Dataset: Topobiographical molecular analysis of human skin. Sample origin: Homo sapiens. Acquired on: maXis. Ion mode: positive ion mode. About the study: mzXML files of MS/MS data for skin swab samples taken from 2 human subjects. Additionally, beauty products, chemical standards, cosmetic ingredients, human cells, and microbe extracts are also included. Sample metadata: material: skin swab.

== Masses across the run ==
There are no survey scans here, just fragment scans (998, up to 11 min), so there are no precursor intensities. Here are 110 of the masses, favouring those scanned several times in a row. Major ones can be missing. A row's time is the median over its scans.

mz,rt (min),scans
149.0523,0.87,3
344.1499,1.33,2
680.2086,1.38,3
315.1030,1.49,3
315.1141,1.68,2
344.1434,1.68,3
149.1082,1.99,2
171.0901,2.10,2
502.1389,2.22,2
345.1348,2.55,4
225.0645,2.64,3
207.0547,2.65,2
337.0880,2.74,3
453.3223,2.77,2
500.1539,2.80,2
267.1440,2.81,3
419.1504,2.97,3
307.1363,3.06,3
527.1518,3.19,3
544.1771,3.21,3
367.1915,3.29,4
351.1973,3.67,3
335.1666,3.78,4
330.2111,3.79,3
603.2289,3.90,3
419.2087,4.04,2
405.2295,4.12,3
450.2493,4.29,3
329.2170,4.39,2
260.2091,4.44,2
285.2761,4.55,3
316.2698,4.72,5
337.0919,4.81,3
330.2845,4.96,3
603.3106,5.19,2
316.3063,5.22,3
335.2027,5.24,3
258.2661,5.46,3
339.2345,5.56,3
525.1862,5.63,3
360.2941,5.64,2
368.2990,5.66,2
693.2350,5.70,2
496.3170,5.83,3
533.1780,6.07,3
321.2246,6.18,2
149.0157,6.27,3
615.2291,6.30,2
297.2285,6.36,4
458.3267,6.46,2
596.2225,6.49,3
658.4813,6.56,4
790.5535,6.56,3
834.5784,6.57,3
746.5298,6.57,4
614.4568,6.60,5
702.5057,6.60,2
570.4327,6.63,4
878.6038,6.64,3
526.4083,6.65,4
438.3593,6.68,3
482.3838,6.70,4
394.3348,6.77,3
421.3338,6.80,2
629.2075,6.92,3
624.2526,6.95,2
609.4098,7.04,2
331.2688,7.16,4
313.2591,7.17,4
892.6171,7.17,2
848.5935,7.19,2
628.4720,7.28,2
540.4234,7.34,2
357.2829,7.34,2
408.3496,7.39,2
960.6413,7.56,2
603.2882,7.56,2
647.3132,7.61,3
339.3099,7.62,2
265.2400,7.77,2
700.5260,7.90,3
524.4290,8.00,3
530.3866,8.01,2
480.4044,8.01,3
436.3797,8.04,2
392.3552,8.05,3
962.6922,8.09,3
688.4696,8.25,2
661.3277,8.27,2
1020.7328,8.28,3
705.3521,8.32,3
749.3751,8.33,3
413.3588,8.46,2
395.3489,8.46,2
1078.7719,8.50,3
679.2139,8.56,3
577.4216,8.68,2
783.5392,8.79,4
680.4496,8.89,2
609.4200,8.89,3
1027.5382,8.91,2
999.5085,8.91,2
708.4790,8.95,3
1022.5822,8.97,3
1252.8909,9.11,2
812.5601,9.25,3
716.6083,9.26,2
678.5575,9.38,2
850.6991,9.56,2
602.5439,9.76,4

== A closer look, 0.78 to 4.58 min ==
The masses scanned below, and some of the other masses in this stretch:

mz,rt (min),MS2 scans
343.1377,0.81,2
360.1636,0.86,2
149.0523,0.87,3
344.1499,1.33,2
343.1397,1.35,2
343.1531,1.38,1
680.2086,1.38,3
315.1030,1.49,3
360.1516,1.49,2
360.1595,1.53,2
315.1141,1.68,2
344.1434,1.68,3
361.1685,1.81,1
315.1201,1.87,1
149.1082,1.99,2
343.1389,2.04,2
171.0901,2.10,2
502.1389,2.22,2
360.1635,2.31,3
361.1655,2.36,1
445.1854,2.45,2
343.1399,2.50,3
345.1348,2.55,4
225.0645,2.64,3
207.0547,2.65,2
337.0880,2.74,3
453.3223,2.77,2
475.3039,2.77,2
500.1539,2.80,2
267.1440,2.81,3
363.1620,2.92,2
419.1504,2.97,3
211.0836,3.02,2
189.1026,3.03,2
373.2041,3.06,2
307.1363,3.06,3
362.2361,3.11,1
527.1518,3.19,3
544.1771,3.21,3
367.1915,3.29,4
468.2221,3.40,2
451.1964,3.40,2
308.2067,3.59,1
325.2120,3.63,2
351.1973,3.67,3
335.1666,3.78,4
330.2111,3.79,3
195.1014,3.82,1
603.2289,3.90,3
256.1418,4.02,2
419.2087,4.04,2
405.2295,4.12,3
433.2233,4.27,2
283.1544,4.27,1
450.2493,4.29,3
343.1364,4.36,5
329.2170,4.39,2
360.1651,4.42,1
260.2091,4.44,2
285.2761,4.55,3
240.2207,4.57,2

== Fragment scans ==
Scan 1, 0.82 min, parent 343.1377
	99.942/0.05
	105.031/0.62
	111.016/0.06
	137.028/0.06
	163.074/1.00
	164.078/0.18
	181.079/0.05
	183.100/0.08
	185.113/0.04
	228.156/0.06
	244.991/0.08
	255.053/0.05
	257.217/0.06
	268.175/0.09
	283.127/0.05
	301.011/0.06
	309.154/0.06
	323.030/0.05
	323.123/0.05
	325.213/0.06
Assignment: Tentative composition C16H23O8+. Another ion of the same compound would help confirm this.
Fragment ions:
  183.100 C10H15O3+
  163.074 C10H11O2+
  105.031 C7H5O+

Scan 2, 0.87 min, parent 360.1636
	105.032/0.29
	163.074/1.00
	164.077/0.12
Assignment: Likely formula C16H22O8 ([M+NH4]+, ion C16H26NO8+). A better scan would help confirm this.
Fragment ions:
  163.074 C10H11O2+
  105.032 C7H5O+

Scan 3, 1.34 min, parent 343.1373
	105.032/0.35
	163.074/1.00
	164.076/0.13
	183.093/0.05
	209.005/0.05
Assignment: Tentative composition C16H23O8+. Another ion of the same compound would help confirm this.
Fragment ions:
  163.074 C10H11O2+
  105.032 C7H5O+

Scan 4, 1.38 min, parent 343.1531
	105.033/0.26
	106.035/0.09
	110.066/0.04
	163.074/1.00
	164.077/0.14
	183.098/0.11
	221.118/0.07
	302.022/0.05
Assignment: [M+H]+ of C20H22O5; a weak lead is Di(propylene glycol) dibenzoate, CC(COCC(C)OC(=O)c1ccccc1)OC(=O)c1ccccc1 or something close to it. A better scan would help confirm this.
Fragment ions:
  221.118 C13H17O3+
  163.074 C10H11O2+
  105.033 C7H5O+
Possible structures for C20H22O5 [M+H]+ (probability):
  Di(propylene glycol) dibenzoate, CC(COCC(C)OC(=O)c1ccccc1)OC(=O)c1ccccc1 0.47
  2-(2-benzoyloxypropoxy)propyl benzoate, CC(COC(=O)c1ccccc1)OCC(C)OC(=O)c1ccccc1 0.16
  3-(3-benzoyloxypropoxy)propyl benzoate, O=C(OCCCOCCCOC(=O)c1ccccc1)c1ccccc1 0.05
  2-(1-benzoyloxypropan-2-yloxy)propyl benzoate, CC(COC(=O)c1ccccc1)OC(C)COC(=O)c1ccccc1 0.05
  none of these 0.27

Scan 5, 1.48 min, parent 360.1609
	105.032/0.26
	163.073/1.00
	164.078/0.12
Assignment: Likely formula C16H22O8 ([M+NH4]+, ion C16H26NO8+). A better scan would help confirm this.
Fragment ions:
  163.073 C10H11O2+
  105.032 C7H5O+

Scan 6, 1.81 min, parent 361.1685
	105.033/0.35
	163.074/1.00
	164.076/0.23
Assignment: Tentative composition C16H26NO8+. The selected precursor is its M+1 isotope peak.

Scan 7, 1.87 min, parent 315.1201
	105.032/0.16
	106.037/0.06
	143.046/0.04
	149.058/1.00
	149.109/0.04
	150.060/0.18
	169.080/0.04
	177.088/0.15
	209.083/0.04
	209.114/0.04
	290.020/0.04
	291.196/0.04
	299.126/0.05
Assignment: [M+H]+ of C18H18O5, probably Diethylene glycol dibenzoate, O=C(OCCOCCOC(=O)c1ccccc1)c1ccccc1. Class: Benzene and substituted derivatives.
Fragment ions:
  177.088 C11H13O2+
  149.058 C9H9O2+
  143.046 C10H7O+
  105.032 C7H5O+ benzoyl
Possible structures for C18H18O5 [M+H]+ (probability):
  Diethylene glycol dibenzoate, O=C(OCCOCCOC(=O)c1ccccc1)c1ccccc1 0.83
  none of these 0.17

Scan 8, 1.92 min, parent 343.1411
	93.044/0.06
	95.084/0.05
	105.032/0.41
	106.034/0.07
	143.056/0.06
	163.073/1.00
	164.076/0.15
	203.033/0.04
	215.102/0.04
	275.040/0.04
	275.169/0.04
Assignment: Tentative composition C16H23O8+. Another ion of the same compound would help confirm this.
Fragment ions:
  163.073 C10H11O2+
  105.032 C7H5O+
  95.084 C7H11+

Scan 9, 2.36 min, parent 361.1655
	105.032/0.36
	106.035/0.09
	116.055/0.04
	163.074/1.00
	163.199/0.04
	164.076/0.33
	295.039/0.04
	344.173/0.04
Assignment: Tentative composition C20H25O6+. Another ion of the same compound would help confirm this.
Fragment ions:
  163.074 C10H11O2+
  105.032 C7H5O+

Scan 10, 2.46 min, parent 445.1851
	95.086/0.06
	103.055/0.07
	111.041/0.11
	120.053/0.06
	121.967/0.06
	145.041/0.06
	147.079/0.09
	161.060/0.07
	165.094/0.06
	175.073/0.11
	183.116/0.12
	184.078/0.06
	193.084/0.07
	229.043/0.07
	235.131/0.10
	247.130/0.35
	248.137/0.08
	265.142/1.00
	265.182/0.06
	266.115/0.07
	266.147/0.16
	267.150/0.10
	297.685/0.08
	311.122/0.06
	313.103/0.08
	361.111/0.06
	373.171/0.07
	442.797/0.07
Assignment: Tentative composition C22H30NaO8+. A better scan would help confirm this.
Fragment ions:
  313.103 C16H18NaO5+
  311.122 C17H20NaO4+
  229.043 C11H10NaO4+
  183.116 C14H15+
  161.060 C10H9O2+
  147.079 C10H11O+
  111.041 C4H8NaO2+
  103.055 C8H7+
  95.086 C7H11+

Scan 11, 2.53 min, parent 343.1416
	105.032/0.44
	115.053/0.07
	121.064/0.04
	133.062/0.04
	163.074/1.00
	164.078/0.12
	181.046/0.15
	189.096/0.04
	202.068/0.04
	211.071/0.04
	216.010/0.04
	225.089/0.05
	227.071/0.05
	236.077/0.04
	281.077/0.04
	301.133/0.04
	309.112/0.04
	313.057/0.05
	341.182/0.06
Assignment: Tentative composition C17H19N4O4+. A better scan would help confirm this.
Fragment ions:
  227.071 C14H11O3+
  225.089 C15H13O2+
  211.071 C9H11N2O4+
  189.096 C6H13N4O3+
  163.074 C10H11O2+
  133.062 C4H9N2O3+
  121.064 C8H9O+
  115.053 C9H7+
  105.032 C7H5O+

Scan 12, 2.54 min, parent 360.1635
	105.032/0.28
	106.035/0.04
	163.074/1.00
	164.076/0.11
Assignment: Tentative composition C16H26NO8+. A better scan would help confirm this.
Fragment ions:
  163.074 C10H11O2+
  105.032 C7H5O+

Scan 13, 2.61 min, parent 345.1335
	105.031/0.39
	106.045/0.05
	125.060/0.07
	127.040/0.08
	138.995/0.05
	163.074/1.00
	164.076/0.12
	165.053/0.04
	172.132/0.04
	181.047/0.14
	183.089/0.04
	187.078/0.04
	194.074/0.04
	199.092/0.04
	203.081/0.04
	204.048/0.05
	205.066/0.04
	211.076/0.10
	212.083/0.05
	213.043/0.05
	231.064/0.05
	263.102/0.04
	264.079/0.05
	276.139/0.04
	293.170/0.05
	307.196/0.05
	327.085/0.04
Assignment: Tentative composition C19H21O6+.
Fragment ions:
  231.064 C13H11O4+
  211.076 C14H11O2+
  181.047 C9H9O4+
  165.053 C9H9O3+
  163.074 C10H11O2+
  125.060 C7H9O2+
  105.031 C7H5O+

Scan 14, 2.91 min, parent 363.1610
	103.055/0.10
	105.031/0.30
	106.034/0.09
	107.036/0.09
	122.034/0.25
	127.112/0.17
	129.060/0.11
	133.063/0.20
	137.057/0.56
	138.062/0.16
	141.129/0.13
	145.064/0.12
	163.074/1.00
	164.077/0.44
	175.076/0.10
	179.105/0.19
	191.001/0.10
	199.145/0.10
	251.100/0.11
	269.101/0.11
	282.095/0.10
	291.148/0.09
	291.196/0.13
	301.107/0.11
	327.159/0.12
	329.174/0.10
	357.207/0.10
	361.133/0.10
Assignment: Tentative composition C20H24FO5+. A better scan would help confirm this.
Fragment ions:
  301.107 C17H17O5+ loss of C3H7F
  199.145 C15H19+
  127.112 C8H15O+
  105.031 C7H5O+

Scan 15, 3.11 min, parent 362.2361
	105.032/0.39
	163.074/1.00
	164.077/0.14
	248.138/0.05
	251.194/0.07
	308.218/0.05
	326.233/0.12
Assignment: Tentative composition C21H32NO4+.
Fragment ions:
  308.218 C18H30NO3+ loss of C3H2O
  163.074 C10H11O2+
  105.032 C7H5O+

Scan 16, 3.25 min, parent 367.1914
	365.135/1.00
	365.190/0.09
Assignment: Tentative composition C21H28NaO4+. Another ion of the same compound would help confirm this. Some main peaks are unassigned, so the spectrum may be mixed.

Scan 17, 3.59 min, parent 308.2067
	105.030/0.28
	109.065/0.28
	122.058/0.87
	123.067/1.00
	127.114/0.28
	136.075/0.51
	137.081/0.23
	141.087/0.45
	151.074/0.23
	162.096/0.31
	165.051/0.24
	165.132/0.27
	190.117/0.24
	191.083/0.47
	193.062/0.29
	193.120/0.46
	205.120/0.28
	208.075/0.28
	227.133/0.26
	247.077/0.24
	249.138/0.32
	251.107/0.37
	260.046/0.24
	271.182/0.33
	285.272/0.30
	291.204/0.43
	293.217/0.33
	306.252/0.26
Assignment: Tentative composition C14H30NO6+. A better scan would help confirm this.

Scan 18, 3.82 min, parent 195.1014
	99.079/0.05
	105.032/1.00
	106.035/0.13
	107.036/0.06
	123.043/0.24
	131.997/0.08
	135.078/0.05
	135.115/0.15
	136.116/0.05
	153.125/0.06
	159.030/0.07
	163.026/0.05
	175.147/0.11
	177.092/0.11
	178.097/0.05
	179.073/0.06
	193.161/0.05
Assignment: Likely formula C11H14O3 ([M+H]+, ion C11H15O3+). A better scan would help confirm this.
Fragment ions:
  177.092 C11H13O2+ loss of H2O
  135.078 C9H11O+ loss of C2H4O2
  123.043 C7H7O2+ loss of C4H8O
  105.032 C7H5O+ loss of C4H10O2
  99.079 C6H11O+ loss of C5H4O2
Possible structures for C11H14O3 [M+H]+ (probability):
  Tert-Butyl peroxybenzoate, CC(C)(C)OOC(=O)c1ccccc1 0.10
  3-hydroxybutyl benzoate, CC(O)CCOC(=O)c1ccccc1 0.09
  none of these 0.81

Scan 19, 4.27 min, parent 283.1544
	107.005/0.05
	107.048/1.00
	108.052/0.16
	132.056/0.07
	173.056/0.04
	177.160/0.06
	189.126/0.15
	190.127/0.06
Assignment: Tentative composition C15H23O5+.
Fragment ions:
  189.126 C13H17O+ loss of C2H6O4
  107.048 C7H7O+

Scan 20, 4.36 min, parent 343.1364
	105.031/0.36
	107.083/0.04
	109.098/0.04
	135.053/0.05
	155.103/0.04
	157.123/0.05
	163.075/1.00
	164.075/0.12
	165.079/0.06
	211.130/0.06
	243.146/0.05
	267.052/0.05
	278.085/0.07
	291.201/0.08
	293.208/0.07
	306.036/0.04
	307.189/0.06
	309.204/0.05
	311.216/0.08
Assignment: Tentative composition C16H23O8+. Another ion of the same compound would help confirm this.
Fragment ions:
  211.130 C12H19O3+
  163.075 C10H11O2+
  107.083 C8H11+
  105.031 C7H5O+

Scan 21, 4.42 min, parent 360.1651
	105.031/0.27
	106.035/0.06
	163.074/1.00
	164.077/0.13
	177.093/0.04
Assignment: Likely formula C16H22O8 ([M+NH4]+, ion C16H26NO8+). A better scan would help confirm this.
Fragment ions:
  163.074 C10H11O2+
  105.031 C7H5O+

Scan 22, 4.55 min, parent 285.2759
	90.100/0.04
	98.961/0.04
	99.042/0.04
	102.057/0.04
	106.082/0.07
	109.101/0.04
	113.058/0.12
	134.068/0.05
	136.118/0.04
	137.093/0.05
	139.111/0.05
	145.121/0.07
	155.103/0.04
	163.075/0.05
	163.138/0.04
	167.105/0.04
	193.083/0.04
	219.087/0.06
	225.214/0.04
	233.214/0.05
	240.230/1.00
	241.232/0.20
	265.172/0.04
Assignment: Tentative composition C18H37O2+. A better scan would help confirm this.

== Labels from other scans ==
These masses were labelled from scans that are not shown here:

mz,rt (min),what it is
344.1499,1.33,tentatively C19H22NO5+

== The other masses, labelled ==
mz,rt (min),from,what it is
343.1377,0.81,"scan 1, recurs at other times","tentatively C16H23O8+ (perhaps background, or a peak's tail)"
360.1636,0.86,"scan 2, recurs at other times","probably C16H22O8 [M+NH4]+ (perhaps background, or a peak's tail)"
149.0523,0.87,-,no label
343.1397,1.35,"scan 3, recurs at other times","tentatively C16H23O8+ (perhaps background, or a peak's tail)"
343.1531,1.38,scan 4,"tentatively Di(propylene glycol) dibenzoate or an isomer, C20H22O5 [M+H]+, usually a lab contaminant"
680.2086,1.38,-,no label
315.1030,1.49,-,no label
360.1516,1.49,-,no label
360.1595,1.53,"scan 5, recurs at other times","probably C16H22O8 [M+NH4]+ (perhaps background, or a peak's tail)"
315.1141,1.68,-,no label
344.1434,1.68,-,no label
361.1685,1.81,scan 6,perhaps an isotope peak of C16H26NO8+
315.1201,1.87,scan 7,"likely Diethylene glycol dibenzoate, C18H18O5 [M+H]+, usually a lab contaminant"
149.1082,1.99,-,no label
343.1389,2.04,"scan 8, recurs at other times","tentatively C16H23O8+ (perhaps background, or a peak's tail)"
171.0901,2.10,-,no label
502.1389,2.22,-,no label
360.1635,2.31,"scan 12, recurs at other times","tentatively C16H26NO8+ (perhaps background, or a peak's tail)"
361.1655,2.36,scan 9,tentatively C20H25O6+
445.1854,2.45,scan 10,tentatively C22H30NaO8+
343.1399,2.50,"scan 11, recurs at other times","tentatively C17H19N4O4+ (perhaps background, or a peak's tail)"
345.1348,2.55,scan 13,tentatively C19H21O6+
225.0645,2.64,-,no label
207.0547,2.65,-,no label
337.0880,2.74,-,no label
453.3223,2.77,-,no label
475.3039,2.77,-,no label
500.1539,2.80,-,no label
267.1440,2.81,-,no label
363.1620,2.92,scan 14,tentatively C20H24FO5+
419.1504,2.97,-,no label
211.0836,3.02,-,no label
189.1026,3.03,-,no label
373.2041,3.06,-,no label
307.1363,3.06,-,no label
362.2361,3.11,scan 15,tentatively C21H32NO4+
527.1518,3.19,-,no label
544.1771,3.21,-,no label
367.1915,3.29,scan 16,tentatively C21H28NaO4+ (the spectrum may be mixed)
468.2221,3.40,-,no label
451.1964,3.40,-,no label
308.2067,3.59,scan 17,tentatively C14H30NO6+
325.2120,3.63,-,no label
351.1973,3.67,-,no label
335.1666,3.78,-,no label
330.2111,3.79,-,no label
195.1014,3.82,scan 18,probably C11H14O3 [M+H]+
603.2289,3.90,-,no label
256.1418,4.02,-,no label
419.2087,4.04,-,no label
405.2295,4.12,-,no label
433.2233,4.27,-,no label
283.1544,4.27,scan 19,tentatively C15H23O5+
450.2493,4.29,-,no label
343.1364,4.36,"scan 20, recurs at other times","tentatively C16H23O8+ (perhaps background, or a peak's tail)"
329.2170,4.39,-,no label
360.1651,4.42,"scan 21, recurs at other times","probably C16H22O8 [M+NH4]+ (perhaps background, or a peak's tail)"
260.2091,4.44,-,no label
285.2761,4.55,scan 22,tentatively C18H37O2+
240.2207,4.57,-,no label